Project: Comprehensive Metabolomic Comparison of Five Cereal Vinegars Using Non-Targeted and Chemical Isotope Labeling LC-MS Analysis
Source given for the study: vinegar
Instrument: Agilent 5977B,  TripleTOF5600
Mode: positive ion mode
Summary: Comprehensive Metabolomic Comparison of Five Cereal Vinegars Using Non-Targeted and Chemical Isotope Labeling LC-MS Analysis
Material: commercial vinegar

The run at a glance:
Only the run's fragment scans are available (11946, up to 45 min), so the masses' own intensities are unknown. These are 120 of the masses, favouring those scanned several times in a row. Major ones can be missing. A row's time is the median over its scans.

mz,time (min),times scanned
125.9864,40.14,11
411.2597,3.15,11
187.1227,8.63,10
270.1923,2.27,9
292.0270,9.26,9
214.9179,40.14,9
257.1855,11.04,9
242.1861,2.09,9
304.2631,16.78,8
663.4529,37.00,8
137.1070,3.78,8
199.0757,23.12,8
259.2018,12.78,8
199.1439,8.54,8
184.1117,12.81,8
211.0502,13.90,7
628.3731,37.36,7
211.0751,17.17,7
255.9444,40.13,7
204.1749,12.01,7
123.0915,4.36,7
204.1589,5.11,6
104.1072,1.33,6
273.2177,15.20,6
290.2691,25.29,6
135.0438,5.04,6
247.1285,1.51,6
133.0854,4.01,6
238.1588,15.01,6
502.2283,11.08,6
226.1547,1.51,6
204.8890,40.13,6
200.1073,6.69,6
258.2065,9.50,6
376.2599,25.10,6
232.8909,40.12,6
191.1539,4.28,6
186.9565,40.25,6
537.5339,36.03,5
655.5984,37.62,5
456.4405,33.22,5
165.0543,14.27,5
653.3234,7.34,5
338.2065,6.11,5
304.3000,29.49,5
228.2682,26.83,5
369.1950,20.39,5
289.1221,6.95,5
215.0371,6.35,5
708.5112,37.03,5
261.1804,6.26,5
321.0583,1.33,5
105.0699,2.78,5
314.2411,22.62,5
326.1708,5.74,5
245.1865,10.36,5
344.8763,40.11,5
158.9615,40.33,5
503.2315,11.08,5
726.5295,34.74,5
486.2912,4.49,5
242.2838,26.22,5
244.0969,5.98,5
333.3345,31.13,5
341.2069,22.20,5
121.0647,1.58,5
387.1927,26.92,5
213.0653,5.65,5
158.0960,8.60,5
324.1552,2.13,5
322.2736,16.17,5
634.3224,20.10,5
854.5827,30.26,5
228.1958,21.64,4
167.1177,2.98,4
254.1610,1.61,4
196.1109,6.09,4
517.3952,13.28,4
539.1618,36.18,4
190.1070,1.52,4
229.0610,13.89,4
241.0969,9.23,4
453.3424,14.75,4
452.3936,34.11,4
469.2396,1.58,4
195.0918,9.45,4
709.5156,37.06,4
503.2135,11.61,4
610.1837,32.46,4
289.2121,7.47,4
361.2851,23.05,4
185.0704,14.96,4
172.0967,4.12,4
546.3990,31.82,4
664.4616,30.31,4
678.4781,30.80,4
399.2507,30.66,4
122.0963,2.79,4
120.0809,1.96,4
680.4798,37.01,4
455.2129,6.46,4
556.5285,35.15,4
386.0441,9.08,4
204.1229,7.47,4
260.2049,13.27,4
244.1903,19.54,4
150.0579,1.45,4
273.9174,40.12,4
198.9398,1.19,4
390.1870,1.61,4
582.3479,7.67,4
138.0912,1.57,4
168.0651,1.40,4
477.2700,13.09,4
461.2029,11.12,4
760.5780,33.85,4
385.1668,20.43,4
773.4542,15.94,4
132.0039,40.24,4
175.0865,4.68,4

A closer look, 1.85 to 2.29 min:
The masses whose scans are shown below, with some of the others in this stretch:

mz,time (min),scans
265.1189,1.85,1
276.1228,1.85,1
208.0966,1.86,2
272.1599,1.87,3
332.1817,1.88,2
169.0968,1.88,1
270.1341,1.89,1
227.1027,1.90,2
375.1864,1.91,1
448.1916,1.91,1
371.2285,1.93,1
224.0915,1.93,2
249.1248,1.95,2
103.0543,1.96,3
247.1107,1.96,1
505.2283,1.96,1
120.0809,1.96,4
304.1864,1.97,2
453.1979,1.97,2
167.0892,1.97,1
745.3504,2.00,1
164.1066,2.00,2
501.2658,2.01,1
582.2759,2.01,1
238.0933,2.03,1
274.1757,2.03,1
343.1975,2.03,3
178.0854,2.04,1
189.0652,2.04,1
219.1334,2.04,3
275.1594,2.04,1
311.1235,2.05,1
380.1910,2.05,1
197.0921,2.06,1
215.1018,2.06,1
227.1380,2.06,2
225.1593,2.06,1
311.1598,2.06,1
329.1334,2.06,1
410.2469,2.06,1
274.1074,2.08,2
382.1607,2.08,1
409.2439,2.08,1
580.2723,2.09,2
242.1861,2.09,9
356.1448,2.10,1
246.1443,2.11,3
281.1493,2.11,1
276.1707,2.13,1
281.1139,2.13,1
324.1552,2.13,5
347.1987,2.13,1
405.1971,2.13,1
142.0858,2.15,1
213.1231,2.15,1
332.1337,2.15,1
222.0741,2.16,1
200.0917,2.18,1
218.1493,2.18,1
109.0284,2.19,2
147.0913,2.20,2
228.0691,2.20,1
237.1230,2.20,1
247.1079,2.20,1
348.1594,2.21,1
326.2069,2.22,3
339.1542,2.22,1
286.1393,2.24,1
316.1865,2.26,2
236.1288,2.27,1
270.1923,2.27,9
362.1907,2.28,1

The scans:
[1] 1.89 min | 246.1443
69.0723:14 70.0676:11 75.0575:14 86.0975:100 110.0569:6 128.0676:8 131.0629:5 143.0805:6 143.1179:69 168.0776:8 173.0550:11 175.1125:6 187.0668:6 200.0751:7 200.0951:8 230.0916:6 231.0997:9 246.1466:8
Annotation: Peaks explained: 143.1179 C7H15N2O+, 86.0975 C5H12N+. C10H20N3O4+; most likely C10H19N3O4 as [M+H]+. No structure assigned. Class: Carboxylic acids and derivatives.
Chance of each structure for C10H19N3O4 [M+H]+: Gly-Leu-Gly, CC(C)CC(NC(=O)CN)C(=O)NCC(=O)O (0.14); Gly-Gly-Ile, CCC(C)C(NC(=O)CNC(=O)CN)C(=O)O (0.05); not listed (0.81)

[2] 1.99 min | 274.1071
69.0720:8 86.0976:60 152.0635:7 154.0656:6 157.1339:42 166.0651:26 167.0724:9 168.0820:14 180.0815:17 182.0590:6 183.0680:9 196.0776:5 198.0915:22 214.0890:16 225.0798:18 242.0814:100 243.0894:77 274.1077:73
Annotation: Assigned ions: 242.0814 C14H12NO3+, 198.0915 C13H12NO+, 180.0815 C13H10N+, 166.0651 C12H8N+. Ion formula C15H16NO4+; adduct and structure open.

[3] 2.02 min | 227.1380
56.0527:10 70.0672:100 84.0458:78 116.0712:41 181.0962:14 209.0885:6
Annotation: Ion formula probably C11H19N2O3+. This spectrum alone may not be enough to confirm it.

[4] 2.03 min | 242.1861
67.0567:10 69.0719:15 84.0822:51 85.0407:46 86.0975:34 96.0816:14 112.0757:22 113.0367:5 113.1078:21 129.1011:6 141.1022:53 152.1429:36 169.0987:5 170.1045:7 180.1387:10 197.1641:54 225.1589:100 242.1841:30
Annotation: Peaks explained: 225.1589 C12H21N2O2+, 197.1641 C11H21N2O+, 152.1429 C10H18N+, 141.1022 C7H13N2O+, 86.0975 C5H12N+, 85.0407 C3H5N2O+. C12H24N3O2+; most likely C12H23N3O2 as [M+H]+. No structure assigned.
Chance of each structure for C12H23N3O2 [M+H]+: 3-(4-aminobutyl)-6-(2-methylpropyl)piperazine-2,5-dione, CC(C)CC1NC(=O)C(CCCCN)NC1=O (0.34); 3-(4-aminobutyl)-6-[(2S)-butan-2-yl]piperazine-2,5-dione, CCC(C)C1NC(=O)C(CCCCN)NC1=O (in silico) (0.12); not listed (0.54)

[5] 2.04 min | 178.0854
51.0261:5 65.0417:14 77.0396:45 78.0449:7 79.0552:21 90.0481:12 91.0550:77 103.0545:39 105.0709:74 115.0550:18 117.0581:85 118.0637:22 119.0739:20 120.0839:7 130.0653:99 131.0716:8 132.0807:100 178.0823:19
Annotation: Peaks explained: 132.0807 C9H10N+, 130.0653 C9H8N+. Ion formula C10H12NO2+; adduct and structure open. Possibly formed in the source.

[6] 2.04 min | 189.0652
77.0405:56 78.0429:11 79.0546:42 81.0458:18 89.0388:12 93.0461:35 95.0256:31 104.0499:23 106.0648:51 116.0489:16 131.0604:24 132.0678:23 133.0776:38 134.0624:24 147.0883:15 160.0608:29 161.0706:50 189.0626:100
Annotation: Losses from the precursor: CO to 161.0706. Low-mass fragments fit 131.0604 C8H7N2+, 106.0648 C7H8N+, 104.0499 C7H6N+, 81.0458 C4H5N2+, 79.0546 C6H7+.

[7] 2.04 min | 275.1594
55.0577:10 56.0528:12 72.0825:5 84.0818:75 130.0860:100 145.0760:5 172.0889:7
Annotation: C12H23N2O5+; most likely C12H22N2O5 as [M+H]+. No structure assigned. Class: Carboxylic acids and derivatives.

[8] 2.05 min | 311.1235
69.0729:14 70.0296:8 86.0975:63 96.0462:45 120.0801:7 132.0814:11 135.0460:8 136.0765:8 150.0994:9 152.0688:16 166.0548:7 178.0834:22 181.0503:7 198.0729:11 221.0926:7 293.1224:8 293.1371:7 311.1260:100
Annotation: Low-mass fragments fit 136.0765 C8H10NO+, 132.0814 C9H10N+, 86.0975 C5H12N+, 70.0296 C3H4NO+.

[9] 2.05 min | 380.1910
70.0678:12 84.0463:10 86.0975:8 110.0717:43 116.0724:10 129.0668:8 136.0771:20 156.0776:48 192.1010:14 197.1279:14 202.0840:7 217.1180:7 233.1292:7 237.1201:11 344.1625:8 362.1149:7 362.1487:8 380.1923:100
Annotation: Low-mass fragments fit 136.0771 C8H10NO+, 86.0975 C5H12N+.

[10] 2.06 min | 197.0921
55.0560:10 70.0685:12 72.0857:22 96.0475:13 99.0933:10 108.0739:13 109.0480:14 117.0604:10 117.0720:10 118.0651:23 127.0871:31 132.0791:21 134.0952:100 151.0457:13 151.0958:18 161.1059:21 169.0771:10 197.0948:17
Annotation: Assigned product ions: 127.0871 C6H11N2O+, 118.0651 C8H8N+. C9H13N2O3+; most likely C9H12N2O3 as [M+H]+. No structure assigned.

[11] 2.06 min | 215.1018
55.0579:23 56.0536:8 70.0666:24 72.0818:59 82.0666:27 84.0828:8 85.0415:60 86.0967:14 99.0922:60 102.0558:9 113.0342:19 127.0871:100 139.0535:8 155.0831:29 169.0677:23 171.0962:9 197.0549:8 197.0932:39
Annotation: Ion formula probably C9H15N2O4+. This ion alone may not settle the call.

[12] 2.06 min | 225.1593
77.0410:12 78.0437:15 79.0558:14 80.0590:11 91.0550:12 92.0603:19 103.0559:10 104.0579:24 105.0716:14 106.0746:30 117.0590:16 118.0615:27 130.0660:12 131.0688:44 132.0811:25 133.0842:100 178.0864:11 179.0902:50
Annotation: Appears at about the same time as scan 4, and the two masses fit one molecule, C12H23N3O2, as [M+H]+ there and [M+H-NH3]+ here. The ion is then C12H21N2O2+.

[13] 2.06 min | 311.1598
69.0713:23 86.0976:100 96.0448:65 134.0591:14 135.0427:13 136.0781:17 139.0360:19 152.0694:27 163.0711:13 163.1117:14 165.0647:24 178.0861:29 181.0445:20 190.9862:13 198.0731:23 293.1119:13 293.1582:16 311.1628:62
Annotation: Ion formula probably C15H23N2O5+. This spectrum alone may not be enough to confirm it.

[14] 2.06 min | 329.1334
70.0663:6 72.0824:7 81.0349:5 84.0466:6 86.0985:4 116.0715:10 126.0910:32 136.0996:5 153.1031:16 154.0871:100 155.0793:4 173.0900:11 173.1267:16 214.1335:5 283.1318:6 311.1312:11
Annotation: Losses from the precursor: C6H8O6 to 153.1031. Low-mass fragments fit 154.0871 C8H12NO2+, 153.1031 C8H13N2O+, 116.0715 C5H10NO2+, 70.0663 C4H8N+.

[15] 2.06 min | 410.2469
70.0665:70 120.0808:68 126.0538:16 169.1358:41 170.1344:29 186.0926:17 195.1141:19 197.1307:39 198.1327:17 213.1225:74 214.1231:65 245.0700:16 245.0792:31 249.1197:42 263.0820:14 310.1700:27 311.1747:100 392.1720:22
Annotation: C20H33N4O5+; most likely C20H32N4O5 as [M+H]+. No structure assigned. Class: Polypeptides. The selected precursor is its M+1 isotope peak.

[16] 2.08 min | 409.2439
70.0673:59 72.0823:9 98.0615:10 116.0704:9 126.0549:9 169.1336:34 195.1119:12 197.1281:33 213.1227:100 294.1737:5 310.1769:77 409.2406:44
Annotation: Assigned product ions: 310.1769 C15H24N3O4+, 213.1227 C10H17N2O3+, 197.1281 C10H17N2O2+, 195.1119 C10H15N2O2+, 169.1336 C9H17N2O+, 126.0549 C6H8NO2+. C20H33N4O5+; most likely C20H32N4O5 as [M+H]+. No structure assigned. Class: Polypeptides.
Chance of each structure for C20H32N4O5 [M+H]+: CC(C)C(N)C(=O)N1CCCC1C(=O)N1CCCC1C(=O)N1CCCC1C(=O)O (in silico) (0.22); not listed (0.78)

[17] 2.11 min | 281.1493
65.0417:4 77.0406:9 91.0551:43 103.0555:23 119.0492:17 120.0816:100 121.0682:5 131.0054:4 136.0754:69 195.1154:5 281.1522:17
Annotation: C14H21N2O4+; most likely C14H20N2O4 as [M+H]+. No structure assigned. Class: Carboxylic acids and derivatives.

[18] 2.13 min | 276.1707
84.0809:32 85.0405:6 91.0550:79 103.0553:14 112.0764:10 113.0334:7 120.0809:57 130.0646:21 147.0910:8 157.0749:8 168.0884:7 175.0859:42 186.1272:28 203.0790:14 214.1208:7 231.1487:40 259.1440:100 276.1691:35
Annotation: C15H22N3O2+; most likely C15H21N3O2 as [M+H]+. No structure assigned. Class: Carboxylic acids and derivatives.
Chance of each structure for C15H21N3O2 [M+H]+: 3-(4-aminobutyl)-6-benzylpiperazine-2,5-dione, NCCCCC1NC(=O)C(Cc2ccccc2)NC1=O (0.17); CC(C)(N)CC1NC(=O)C(Cc2ccccc2)NC1=O (in silico) (0.05); not listed (0.78)

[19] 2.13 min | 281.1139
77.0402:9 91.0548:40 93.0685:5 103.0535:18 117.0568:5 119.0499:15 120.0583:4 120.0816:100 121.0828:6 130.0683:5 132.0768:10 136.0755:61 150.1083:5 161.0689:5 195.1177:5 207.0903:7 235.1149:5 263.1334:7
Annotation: C13H17N2O5+; most likely C13H16N2O5 as [M+H]+. No structure assigned. Class: Carboxylic acids and derivatives.
Chance of each structure for C13H16N2O5 [M+H]+: H-phe-asp-oh, NC(Cc1ccccc1)C(=O)NC(CC(=O)O)C(=O)O (0.38); Asp-Phe, NC(CC(=O)O)C(=O)NC(Cc1ccccc1)C(=O)O (0.09); not listed (0.53)

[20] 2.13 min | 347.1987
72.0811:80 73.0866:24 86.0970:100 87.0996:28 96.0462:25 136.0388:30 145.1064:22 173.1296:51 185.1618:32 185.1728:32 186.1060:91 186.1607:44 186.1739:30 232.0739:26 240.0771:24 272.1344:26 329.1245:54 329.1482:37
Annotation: Ion formula probably C15H28N3O6+. The selected precursor is its M+1 isotope peak.

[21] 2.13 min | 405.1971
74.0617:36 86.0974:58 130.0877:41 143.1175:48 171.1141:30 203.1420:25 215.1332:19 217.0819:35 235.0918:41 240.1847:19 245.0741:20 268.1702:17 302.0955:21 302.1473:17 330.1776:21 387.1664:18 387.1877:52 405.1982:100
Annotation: Ion formula probably C16H29N4O8+.
Chance of each structure for C16H28N4O8 [M+H]+: CC(C)CC(N)C(=O)NCC(=O)NC(CO)C(=O)NC(CCC(=O)O)C(=O)O (0.09); CCC(C)C(NC(=O)CN)C(=O)NC(C(=O)NC(CC(=O)O)C(=O)O)C(C)O (in silico) (0.04); CCC(C)C(NC(=O)CN)C(=O)NC(CC(=O)O)C(=O)NC(C(=O)O)C(C)O (in silico) (0.03); not listed (0.84)

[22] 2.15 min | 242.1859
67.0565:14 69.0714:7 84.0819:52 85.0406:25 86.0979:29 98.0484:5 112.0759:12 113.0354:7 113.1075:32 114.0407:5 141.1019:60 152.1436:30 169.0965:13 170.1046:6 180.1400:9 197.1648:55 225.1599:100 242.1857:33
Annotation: C12H24N3O2+; most likely C12H23N3O2 as [M+H]+. No structure assigned.
Chance of each structure for C12H23N3O2 [M+H]+: 3-(4-aminobutyl)-6-(2-methylpropyl)piperazine-2,5-dione, CC(C)CC1NC(=O)C(CCCCN)NC1=O (0.40); 3-(4-aminobutyl)-6-[(2S)-butan-2-yl]piperazine-2,5-dione, CCC(C)C1NC(=O)C(CCCCN)NC1=O (in silico) (0.10); not listed (0.50)

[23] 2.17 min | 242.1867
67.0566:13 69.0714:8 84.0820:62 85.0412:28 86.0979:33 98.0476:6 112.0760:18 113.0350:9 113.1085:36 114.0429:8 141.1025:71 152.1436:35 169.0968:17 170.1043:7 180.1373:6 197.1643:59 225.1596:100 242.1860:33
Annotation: Assigned ions: 225.1596 C12H21N2O2+, 141.1025 C7H13N2O+, 84.0820 C5H10N+. C12H24N3O2+; most likely C12H23N3O2 as [M+H]+. No structure assigned.
Chance of each structure for C12H23N3O2 [M+H]+: 3-(4-aminobutyl)-6-(2-methylpropyl)piperazine-2,5-dione, CC(C)CC1NC(=O)C(CCCCN)NC1=O (0.40); 3-(4-aminobutyl)-6-[(2S)-butan-2-yl]piperazine-2,5-dione, CCC(C)C1NC(=O)C(CCCCN)NC1=O (in silico) (0.10); not listed (0.50)

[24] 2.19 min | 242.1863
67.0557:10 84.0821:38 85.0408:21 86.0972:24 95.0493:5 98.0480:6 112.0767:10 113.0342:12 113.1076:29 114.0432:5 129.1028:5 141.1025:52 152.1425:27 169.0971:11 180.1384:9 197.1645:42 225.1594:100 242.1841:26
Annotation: C12H24N3O2+; most likely C12H23N3O2 as [M+H]+. No structure assigned.
Chance of each structure for C12H23N3O2 [M+H]+: 3-(4-aminobutyl)-6-(2-methylpropyl)piperazine-2,5-dione, CC(C)CC1NC(=O)C(CCCCN)NC1=O (0.40); 3-(4-aminobutyl)-6-[(2S)-butan-2-yl]piperazine-2,5-dione, CCC(C)C1NC(=O)C(CCCCN)NC1=O (in silico) (0.10); not listed (0.50)

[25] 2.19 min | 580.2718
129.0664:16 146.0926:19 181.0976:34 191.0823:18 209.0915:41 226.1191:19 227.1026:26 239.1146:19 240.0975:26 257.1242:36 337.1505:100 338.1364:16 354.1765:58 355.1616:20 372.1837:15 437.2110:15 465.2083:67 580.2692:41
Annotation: C25H38N7O9+; most likely C25H37N7O9 as [M+H]+. No structure assigned.
Chance of each structure for C25H37N7O9 [M+H]+: NC(=O)CCC(NC(=O)C1CCCN1C(=O)C1CCC(=O)N1)C(=O)NC(CCC(N)=O)C(=O)N1CCCC1C(=O)O (in silico) (0.17); not listed (0.83)

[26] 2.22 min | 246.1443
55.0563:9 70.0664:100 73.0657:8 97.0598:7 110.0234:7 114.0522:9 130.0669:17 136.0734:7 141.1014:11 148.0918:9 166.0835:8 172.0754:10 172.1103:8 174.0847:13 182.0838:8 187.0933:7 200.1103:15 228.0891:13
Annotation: C10H20N3O4+; most likely C10H19N3O4 as [M+H]+. No structure assigned. This scan alone may not settle the call.
Chance of each structure for C10H19N3O4 [M+H]+: Asn-Leu, CC(C)CC(NC(=O)C(N)CC(N)=O)C(=O)O (0.15); Asparaginyl-Isoleucine, CCC(C)C(NC(=O)C(N)CC(N)=O)C(=O)O (0.04); 2-[(2,4-diamino-4-oxobutanoyl)amino]hexanoic acid, CCCCC(NC(=O)C(N)CC(N)=O)C(=O)O (0.03); not listed (0.78)

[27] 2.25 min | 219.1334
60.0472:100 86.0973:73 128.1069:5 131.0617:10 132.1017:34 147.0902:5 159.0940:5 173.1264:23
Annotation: Fragments: 132.1017 C6H14NO2+, 131.0617 C8H7N2+, 128.1069 C7H14NO+, 86.0973 C5H12N+. Tentatively Serylleucine, CC(C)CC(NC(=O)C(N)CO)C(=O)O or a related isomer (C9H18N2O4, [M+H]+).

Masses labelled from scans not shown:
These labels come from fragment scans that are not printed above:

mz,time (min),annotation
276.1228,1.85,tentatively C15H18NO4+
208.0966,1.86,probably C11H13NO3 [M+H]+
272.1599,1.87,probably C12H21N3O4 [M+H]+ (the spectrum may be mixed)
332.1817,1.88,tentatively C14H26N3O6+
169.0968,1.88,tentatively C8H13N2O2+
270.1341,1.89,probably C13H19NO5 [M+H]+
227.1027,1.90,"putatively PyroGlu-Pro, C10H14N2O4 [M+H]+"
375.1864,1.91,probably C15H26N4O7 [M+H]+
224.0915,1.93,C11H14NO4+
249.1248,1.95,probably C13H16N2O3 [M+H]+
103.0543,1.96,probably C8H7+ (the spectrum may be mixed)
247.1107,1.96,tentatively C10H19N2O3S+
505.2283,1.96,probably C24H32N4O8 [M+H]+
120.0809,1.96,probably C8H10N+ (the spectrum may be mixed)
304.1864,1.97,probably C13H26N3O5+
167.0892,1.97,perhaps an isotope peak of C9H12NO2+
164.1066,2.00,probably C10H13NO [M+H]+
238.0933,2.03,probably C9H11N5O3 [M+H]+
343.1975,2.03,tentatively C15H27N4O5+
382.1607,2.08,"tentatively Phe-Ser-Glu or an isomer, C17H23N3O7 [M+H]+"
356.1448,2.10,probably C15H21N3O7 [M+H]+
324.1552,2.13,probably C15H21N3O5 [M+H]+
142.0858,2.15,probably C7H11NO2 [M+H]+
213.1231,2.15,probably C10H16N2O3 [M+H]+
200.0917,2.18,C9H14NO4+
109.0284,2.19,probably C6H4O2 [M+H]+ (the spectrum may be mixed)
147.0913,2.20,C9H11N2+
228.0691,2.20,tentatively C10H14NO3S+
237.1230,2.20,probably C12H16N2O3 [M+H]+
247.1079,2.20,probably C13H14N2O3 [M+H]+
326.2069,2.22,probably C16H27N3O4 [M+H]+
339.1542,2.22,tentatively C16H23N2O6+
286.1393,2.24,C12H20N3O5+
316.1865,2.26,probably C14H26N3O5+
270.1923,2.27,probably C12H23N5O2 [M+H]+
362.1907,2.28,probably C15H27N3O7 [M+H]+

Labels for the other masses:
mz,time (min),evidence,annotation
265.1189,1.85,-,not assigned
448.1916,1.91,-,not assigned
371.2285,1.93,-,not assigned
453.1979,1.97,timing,probably [2M+H]+ of the molecule that gives 227.1027 (putatively PyroGlu-Pro)
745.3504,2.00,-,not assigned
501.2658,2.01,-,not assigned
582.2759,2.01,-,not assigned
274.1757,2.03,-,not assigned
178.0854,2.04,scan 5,C10H12NO2+
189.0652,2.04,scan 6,not assigned
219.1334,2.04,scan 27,"tentatively Serylleucine or an isomer, C9H18N2O4 [M+H]+"
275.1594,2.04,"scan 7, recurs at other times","probably C12H22N2O5 [M+H]+ (perhaps background, or a peak's tail)"
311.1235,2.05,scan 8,not assigned
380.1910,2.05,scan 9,not assigned
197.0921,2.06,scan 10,probably C9H12N2O3 [M+H]+
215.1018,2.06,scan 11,tentatively C9H15N2O4+
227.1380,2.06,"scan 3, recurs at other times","tentatively C11H19N2O3+ (perhaps background, or a peak's tail)"
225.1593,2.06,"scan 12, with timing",probably [M+H-NH3]+ of the molecule that gives 242.1861 (C12H23N3O2)
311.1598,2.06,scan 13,tentatively C15H23N2O5+
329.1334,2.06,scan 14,not assigned
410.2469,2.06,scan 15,perhaps an isotope peak of C20H33N4O5+
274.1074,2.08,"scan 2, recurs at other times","C15H16NO4+ (perhaps background, or a peak's tail)"
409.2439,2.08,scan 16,probably C20H32N4O5 [M+H]+
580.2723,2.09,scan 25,probably C25H37N7O9 [M+H]+
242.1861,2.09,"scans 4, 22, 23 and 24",probably C12H23N3O2 [M+H]+
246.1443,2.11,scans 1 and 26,probably C10H19N3O4 [M+H]+
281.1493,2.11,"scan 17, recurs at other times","probably C14H20N2O4 [M+H]+ (perhaps background, or a peak's tail)"
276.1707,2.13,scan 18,probably C15H21N3O2 [M+H]+
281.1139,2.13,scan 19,probably C13H16N2O5 [M+H]+
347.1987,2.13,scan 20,perhaps an isotope peak of C15H28N3O6+
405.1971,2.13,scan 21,tentatively C16H29N4O8+
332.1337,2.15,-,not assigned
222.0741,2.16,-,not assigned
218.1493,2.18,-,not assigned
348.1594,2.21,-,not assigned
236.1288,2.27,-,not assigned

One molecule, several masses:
- At 1.90 min, 2 masses probably come from one molecule, putatively PyroGlu-Pro (C10H14N2O4): 227.1027 [M+H]+ and 453.1979 [2M+H]+.
- At 2.09 min, 2 masses probably come from one molecule, C12H23N3O2: 242.1861 [M+H]+ and 225.1593 [M+H-NH3]+.